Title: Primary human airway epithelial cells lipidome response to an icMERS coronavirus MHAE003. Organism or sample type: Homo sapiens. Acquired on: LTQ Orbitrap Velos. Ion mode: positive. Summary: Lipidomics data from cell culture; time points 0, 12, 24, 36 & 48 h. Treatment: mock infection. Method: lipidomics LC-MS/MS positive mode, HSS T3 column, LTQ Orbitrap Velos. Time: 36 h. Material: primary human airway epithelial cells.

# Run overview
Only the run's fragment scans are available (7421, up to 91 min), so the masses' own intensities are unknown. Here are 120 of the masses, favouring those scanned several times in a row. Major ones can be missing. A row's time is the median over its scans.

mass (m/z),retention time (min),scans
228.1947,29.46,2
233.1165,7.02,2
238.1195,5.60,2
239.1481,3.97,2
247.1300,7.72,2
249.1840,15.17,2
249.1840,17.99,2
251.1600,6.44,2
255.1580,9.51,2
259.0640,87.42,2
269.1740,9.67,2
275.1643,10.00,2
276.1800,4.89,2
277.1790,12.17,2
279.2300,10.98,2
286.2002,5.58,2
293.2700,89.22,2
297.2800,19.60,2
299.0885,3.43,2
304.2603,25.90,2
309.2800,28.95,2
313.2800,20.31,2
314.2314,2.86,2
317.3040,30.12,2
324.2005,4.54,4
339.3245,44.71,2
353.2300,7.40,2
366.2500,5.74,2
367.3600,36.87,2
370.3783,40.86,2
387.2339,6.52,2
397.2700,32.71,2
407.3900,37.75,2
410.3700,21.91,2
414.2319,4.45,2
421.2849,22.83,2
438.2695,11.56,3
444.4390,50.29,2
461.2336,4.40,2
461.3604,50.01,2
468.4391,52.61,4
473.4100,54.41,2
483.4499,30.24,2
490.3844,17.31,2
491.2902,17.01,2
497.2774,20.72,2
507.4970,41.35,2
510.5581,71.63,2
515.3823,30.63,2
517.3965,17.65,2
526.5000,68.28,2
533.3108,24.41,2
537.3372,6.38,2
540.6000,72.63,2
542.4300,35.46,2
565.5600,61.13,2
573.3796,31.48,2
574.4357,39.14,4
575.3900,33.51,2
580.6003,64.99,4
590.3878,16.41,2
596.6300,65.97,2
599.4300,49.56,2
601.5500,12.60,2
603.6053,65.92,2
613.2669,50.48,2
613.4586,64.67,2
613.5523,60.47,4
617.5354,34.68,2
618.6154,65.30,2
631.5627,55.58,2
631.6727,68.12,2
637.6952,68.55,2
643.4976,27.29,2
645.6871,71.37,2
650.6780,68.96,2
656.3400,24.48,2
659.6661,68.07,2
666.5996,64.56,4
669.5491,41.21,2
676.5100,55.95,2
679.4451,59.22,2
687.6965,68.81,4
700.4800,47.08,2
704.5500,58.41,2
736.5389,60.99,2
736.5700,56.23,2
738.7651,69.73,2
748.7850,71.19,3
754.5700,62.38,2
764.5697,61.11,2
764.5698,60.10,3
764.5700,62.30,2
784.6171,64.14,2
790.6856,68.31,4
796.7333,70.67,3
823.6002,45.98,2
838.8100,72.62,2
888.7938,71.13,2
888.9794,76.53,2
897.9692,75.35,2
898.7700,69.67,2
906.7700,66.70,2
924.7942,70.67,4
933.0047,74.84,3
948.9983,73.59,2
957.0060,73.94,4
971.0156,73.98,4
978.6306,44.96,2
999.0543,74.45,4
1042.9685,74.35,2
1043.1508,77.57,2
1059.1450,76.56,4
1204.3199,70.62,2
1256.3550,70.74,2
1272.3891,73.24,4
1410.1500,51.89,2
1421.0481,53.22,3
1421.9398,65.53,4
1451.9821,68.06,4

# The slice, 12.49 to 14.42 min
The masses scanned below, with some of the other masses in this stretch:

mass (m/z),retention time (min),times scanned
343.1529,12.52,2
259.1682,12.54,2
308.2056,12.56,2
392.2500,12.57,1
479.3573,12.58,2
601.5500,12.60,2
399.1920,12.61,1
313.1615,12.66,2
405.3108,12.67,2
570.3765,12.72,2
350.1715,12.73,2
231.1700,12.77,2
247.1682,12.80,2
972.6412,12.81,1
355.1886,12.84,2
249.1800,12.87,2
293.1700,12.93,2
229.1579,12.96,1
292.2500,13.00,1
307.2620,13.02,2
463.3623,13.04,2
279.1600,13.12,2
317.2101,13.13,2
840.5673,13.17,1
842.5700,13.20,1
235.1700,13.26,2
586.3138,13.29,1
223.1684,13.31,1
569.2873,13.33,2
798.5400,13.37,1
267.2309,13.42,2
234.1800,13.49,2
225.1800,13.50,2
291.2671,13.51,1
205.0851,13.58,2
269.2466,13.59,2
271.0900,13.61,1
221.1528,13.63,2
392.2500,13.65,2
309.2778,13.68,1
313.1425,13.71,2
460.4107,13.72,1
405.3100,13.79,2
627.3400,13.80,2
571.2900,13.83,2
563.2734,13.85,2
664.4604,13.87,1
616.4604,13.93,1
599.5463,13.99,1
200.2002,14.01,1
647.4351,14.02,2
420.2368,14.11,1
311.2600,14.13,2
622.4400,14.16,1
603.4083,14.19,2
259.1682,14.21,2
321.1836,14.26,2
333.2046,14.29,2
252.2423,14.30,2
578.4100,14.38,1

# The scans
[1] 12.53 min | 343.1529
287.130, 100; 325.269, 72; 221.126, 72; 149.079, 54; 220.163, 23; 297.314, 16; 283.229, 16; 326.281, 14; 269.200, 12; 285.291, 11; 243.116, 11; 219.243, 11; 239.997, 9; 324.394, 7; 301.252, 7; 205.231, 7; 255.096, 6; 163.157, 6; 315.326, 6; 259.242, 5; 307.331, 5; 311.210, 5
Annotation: Ion formula probably C20H23O5+. Much of the strong signal is not assigned to this ion.

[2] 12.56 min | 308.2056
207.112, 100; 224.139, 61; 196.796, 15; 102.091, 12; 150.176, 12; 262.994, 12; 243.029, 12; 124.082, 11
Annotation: Formula: undetermined. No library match.

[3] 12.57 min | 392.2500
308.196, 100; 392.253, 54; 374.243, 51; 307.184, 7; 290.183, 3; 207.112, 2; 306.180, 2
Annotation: Candidate ion formulas, none certain: C21H34N3O4+ 0.32. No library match.

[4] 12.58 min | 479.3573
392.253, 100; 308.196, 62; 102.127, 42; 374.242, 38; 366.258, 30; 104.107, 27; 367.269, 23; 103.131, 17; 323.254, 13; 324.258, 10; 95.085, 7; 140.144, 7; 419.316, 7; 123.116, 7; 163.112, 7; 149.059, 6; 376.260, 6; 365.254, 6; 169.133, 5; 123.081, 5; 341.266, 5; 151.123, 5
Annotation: Low-mass fragments fit 163.112 C11H15O+, 151.123 C9H15N2+, 140.144 C9H18N+, 123.116 C9H15+, 123.081 C8H11O+, 104.107 C5H14NO+, 102.127 C6H16N+, 95.085 C7H11+. Often a marker: 104.107 (choline); isomers are possible. Formula: undetermined. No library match.

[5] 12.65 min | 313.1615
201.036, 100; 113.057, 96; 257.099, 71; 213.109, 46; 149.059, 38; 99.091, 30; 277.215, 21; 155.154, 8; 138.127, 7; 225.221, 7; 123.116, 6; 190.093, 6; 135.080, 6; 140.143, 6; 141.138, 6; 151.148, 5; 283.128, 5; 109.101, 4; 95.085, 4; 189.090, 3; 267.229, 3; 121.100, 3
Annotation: Likely formula C14H26O6 ([M+Na]+, ion C14H26NaO6+). Confidence 0.72.
Ranked candidates for C14H26O6 [M+Na]+:
CC(C)(C)OC(=O)OCCCCOC(=O)OC(C)(C)C (in silico) 0.14
none of these 0.86
Peak assignments:
113.057 C4H10NaO2+
123.116 C9H15+
135.080 C9H11O+
149.059 C9H9O2+
151.148 C11H19+
201.036 C6H10NaO6+
213.109 C9H18NaO4+
257.099 C10H18NaO6+ (loss of C4H8)

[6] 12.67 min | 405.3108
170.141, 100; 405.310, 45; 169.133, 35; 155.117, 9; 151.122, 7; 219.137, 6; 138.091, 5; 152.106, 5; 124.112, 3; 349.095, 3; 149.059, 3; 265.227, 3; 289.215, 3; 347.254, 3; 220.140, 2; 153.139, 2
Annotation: Low-mass fragments fit 151.122 C9H15N2+. Candidate ion formulas, none certain: C24H41N2O3+ 0.15. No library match.

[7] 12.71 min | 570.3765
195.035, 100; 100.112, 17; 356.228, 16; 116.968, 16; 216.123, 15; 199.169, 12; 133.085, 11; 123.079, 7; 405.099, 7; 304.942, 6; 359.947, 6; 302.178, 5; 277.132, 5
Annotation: Low-mass fragments fit 100.112 C6H14N+. Candidate ion formulas, none certain: C27H57NO9P+ 0.08. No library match.

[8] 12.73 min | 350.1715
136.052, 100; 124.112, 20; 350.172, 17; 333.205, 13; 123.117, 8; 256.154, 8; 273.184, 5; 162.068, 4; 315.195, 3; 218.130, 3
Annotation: Low-mass fragments fit 124.112 C8H14N+, 123.117 C9H15+. Formula: undetermined. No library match.

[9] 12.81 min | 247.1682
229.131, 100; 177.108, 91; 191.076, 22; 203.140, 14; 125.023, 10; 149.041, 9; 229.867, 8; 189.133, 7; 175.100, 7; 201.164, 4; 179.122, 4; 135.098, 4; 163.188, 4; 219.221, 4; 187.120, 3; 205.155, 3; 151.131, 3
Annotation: Composition C16H23O2+; not identified further. A better scan would help confirm this. Much of the strong signal is not assigned to this ion.

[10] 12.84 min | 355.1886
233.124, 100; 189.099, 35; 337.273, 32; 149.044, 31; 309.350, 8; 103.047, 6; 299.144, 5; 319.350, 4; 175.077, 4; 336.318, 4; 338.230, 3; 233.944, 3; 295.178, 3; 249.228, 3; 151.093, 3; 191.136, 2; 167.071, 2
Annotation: Composition C22H27O4+; not identified further. A better scan would help confirm this. Much of the strong signal is not assigned to this ion.

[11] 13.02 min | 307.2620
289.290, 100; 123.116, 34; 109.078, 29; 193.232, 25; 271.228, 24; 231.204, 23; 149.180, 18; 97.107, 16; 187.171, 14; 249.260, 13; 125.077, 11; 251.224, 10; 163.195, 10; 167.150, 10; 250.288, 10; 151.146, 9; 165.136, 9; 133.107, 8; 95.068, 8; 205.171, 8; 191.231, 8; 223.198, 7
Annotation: Ion formula probably C20H35O2+. Much of the strong signal is not assigned to this ion.

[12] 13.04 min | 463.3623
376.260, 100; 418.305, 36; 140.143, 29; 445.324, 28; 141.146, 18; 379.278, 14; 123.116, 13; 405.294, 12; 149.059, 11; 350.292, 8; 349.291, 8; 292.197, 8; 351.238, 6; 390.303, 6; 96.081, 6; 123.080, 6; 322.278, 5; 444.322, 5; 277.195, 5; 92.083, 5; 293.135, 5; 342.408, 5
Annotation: Precursor loses C2H7N to 418.305. Low-mass fragments fit 140.143 C9H18N+, 123.116 C9H15+, 96.081 C6H10N+. Formula: undetermined. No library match.

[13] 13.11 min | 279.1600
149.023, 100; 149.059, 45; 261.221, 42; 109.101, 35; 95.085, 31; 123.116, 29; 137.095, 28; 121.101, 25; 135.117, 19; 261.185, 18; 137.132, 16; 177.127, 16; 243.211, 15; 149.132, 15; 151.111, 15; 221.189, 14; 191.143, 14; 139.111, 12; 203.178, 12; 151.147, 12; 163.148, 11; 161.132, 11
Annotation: Likely formula C16H22O4 ([M+H]+, ion C16H23O4+). Confidence 0.90. Likely class: Benzene and substituted derivatives. A better scan would help confirm this.
Ranked candidates for C16H22O4 [M+H]+:
Dibutyl phthalate, CCCCOC(=O)c1ccccc1C(=O)OCCCC 0.14
Diisobutyl phthalate, CC(C)COC(=O)c1ccccc1C(=O)OCC(C)C 0.08
Octyl hydrogen phthalate, CCCCCCCCOC(=O)c1ccccc1C(=O)O 0.07
MEHP, CCCCC(CC)COC(=O)c1ccccc1C(=O)O 0.03
none of these 0.68
Peak assignments:
95.085 C7H11+
109.101 C8H13+
121.101 C9H13+
123.116 C9H15+
135.117 C10H15+
137.095 C9H13O+
137.132 C10H17+
139.111 C9H15O+
149.023 C8H5O3+
149.059 C9H9O2+
149.132 C11H17+
151.111 C10H15O+
151.147 C11H19+
161.132 C12H17+
163.148 C12H19+
177.127 C12H17O+
191.143 C13H19O+ (loss of C3H4O3)

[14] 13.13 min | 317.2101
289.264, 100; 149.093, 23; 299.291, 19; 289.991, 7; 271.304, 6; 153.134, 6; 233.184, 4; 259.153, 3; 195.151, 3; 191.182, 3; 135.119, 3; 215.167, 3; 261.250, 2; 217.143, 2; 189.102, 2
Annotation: Composition C20H29O3+; not identified further. A better scan would help confirm this. Much of the strong signal is not assigned to this ion.

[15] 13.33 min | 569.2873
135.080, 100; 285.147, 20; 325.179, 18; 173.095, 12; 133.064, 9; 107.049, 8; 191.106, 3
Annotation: [M+H]+ of C36H40O6; a weak lead is CC(C)(c1ccc(O)cc1)c1ccc(OCC(O)COc2ccc(C(C)(C)c3ccc(OCC4CO4)cc3)cc2)cc1 or something close to it. Confidence 0.51.
Peak assignments:
107.049 C7H7O+
133.064 C9H9O+
135.080 C9H11O+
173.095 C12H13O+
285.147 C18H21O3+
325.179 C21H25O3+

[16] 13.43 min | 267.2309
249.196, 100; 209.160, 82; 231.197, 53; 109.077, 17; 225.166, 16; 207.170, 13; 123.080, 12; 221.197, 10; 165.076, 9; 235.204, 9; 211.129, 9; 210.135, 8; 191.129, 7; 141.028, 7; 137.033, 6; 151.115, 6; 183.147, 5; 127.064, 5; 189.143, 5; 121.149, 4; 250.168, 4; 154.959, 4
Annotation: Composition C17H31O2+; not identified further. A better scan would help confirm this. Much of the strong signal is not assigned to this ion.

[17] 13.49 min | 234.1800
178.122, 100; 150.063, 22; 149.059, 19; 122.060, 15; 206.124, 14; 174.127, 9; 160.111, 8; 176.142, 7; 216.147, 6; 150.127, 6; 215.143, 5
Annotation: Formula: undetermined. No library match.

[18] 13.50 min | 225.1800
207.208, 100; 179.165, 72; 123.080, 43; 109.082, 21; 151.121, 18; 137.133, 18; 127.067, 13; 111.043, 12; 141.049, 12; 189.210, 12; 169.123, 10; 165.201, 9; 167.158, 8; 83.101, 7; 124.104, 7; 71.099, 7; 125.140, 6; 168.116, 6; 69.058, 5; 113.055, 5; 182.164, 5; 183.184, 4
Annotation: Formula: undetermined. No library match.

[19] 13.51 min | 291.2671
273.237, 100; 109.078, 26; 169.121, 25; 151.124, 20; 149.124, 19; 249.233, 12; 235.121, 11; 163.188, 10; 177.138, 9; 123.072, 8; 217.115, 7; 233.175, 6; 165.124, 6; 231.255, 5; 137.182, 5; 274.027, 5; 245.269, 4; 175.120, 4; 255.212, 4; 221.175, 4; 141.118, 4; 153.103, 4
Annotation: Ion formula probably C20H35O+. A better scan would help confirm this. Much of the strong signal is not assigned to this ion.

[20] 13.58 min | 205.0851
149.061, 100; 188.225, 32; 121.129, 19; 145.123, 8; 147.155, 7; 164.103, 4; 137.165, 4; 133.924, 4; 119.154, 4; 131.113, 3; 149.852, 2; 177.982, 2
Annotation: Composition C12H13O3+; not identified further. A better scan would help confirm this.

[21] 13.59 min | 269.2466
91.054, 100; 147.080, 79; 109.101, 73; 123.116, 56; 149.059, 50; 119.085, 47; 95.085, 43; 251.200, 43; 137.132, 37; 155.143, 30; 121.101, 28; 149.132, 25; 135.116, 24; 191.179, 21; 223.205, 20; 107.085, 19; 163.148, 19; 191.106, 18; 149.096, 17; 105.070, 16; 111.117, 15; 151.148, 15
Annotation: Likely formula C17H32O2 ([M+H]+, ion C17H33O2+). Confidence 0.83.
Peak assignments:
91.054 C7H7+
95.085 C7H11+
105.070 C8H9+
107.085 C8H11+
109.101 C8H13+
111.117 C8H15+
119.085 C9H11+
121.101 C9H13+
123.116 C9H15+
135.116 C10H15+
137.132 C10H17+
151.148 C11H19+
155.143 C10H19O+
191.179 C14H23+
223.205 C15H27O+ (loss of C2H6O)

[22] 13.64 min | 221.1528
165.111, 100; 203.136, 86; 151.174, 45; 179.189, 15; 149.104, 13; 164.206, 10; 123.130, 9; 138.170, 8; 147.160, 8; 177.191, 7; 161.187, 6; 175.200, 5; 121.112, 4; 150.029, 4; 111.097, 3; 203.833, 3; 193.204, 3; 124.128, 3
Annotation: Composition C14H21O2+; not identified further. A better scan would help confirm this. Much of the strong signal is not assigned to this ion.

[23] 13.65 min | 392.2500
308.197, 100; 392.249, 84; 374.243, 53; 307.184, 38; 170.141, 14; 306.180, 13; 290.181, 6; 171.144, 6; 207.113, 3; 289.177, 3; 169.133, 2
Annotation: Candidate ion formulas, none certain: C19H35N3NaO4+ 0.25. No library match.

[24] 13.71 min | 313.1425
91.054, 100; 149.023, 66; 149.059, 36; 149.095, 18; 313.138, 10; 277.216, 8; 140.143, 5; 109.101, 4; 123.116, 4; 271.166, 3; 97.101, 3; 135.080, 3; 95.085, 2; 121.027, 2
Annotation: Likely Benzyl butyl phthalate, CCCCOC(=O)c1ccccc1C(=O)OCc1ccccc1 or a close isomer (C19H20O4, [M+H]+). Confidence 0.72. Likely class: Benzene and substituted derivatives.
Peak assignments:
91.054 C7H7+
149.023 C8H5O3+
149.059 C9H9O2+
149.095 C10H13O+

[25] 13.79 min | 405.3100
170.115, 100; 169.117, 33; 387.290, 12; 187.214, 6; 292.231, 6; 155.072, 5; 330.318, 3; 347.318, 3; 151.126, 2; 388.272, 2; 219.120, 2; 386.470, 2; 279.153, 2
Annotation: Ion formula probably C24H41N2O3+. A better scan would help confirm this. Much of the strong signal is not assigned to this ion.

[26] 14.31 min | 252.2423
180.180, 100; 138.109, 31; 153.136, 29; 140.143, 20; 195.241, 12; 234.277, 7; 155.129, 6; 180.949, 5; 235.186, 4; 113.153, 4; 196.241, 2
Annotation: Composition C15H30N3+; not identified further. A better scan would help confirm this. Much of the strong signal is not assigned to this ion.

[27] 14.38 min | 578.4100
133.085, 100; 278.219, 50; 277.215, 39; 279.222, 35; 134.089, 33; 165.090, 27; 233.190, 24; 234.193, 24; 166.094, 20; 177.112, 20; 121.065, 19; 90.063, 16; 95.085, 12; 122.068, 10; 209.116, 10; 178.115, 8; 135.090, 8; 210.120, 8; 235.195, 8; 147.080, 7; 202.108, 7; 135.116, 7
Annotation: Low-mass fragments fit 135.116 C10H15+, 95.085 C7H11+. Formula: undetermined. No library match.

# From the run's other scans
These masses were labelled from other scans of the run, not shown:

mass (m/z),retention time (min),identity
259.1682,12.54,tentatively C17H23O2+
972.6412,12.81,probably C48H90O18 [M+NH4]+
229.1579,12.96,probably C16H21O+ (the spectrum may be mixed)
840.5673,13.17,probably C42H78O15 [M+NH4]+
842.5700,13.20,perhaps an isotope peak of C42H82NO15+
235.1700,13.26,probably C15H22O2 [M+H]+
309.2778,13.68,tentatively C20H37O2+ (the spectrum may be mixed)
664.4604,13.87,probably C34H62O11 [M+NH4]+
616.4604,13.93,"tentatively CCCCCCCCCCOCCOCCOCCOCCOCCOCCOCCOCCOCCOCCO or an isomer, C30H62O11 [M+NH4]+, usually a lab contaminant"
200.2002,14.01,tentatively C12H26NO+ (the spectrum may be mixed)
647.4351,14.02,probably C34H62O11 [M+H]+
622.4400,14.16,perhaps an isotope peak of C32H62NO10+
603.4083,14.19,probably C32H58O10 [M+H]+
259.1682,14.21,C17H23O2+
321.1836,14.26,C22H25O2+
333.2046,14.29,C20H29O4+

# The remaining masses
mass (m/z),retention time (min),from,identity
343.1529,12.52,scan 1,tentatively C20H23O5+ (the spectrum may be mixed)
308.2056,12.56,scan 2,unlabelled
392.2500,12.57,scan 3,unlabelled
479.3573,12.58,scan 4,unlabelled
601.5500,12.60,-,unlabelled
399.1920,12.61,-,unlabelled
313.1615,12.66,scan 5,probably C14H26O6 [M+Na]+
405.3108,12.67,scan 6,unlabelled
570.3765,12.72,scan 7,unlabelled
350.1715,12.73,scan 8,unlabelled
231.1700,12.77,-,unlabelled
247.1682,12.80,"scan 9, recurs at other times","probably C16H23O2+ (the spectrum may be mixed) (perhaps background, or a peak's tail)"
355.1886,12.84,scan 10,probably C22H27O4+ (the spectrum may be mixed)
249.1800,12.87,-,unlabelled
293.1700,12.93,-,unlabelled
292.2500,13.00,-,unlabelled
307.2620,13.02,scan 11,tentatively C20H35O2+ (the spectrum may be mixed)
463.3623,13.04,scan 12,unlabelled
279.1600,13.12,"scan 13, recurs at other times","probably C16H22O4 [M+H]+ (perhaps background, or a peak's tail)"
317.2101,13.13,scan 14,probably C20H29O3+ (the spectrum may be mixed)
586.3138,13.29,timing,"probably [M+NH4]+ of the molecule that gives 569.2873 (C36H40O6), usually a lab contaminant"
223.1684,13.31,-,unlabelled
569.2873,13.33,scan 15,"tentatively CC(C)(c1ccc(O)cc1)c1ccc(OCC(O)COc2ccc(C(C)(C)c3ccc(OCC4CO4)cc3)cc2)cc1 or an isomer, C36H40O6 [M+H]+, usually a lab contaminant"
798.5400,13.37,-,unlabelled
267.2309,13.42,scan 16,probably C17H31O2+ (the spectrum may be mixed)
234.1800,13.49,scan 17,unlabelled
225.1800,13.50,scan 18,unlabelled
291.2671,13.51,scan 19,tentatively C20H35O+ (the spectrum may be mixed)
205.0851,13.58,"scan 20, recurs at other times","probably C12H13O3+ (perhaps background, or a peak's tail)"
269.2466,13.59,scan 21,probably C17H32O2 [M+H]+
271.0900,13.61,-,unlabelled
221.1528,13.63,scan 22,probably C14H21O2+ (the spectrum may be mixed)
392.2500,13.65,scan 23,unlabelled
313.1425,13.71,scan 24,"likely Benzyl butyl phthalate or an isomer, C19H20O4 [M+H]+, usually a lab contaminant"
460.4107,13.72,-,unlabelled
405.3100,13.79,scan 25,tentatively C24H41N2O3+ (the spectrum may be mixed)
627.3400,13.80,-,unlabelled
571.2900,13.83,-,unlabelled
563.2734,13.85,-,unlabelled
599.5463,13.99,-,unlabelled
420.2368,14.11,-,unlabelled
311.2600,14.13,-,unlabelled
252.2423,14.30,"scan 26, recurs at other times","probably C15H30N3+ (the spectrum may be mixed) (perhaps background, or a peak's tail)"
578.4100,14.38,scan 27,unlabelled

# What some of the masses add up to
- At 13.33 min, 2 masses probably come from one molecule, tentatively CC(C)(c1ccc(O)cc1)c1ccc(OCC(O)COc2ccc(C(C)(C)c3ccc(OCC4CO4)cc3)cc2)cc1 or an isomer (C36H40O6), usually a lab contaminant: 569.2873 [M+H]+ and 586.3138 [M+NH4]+.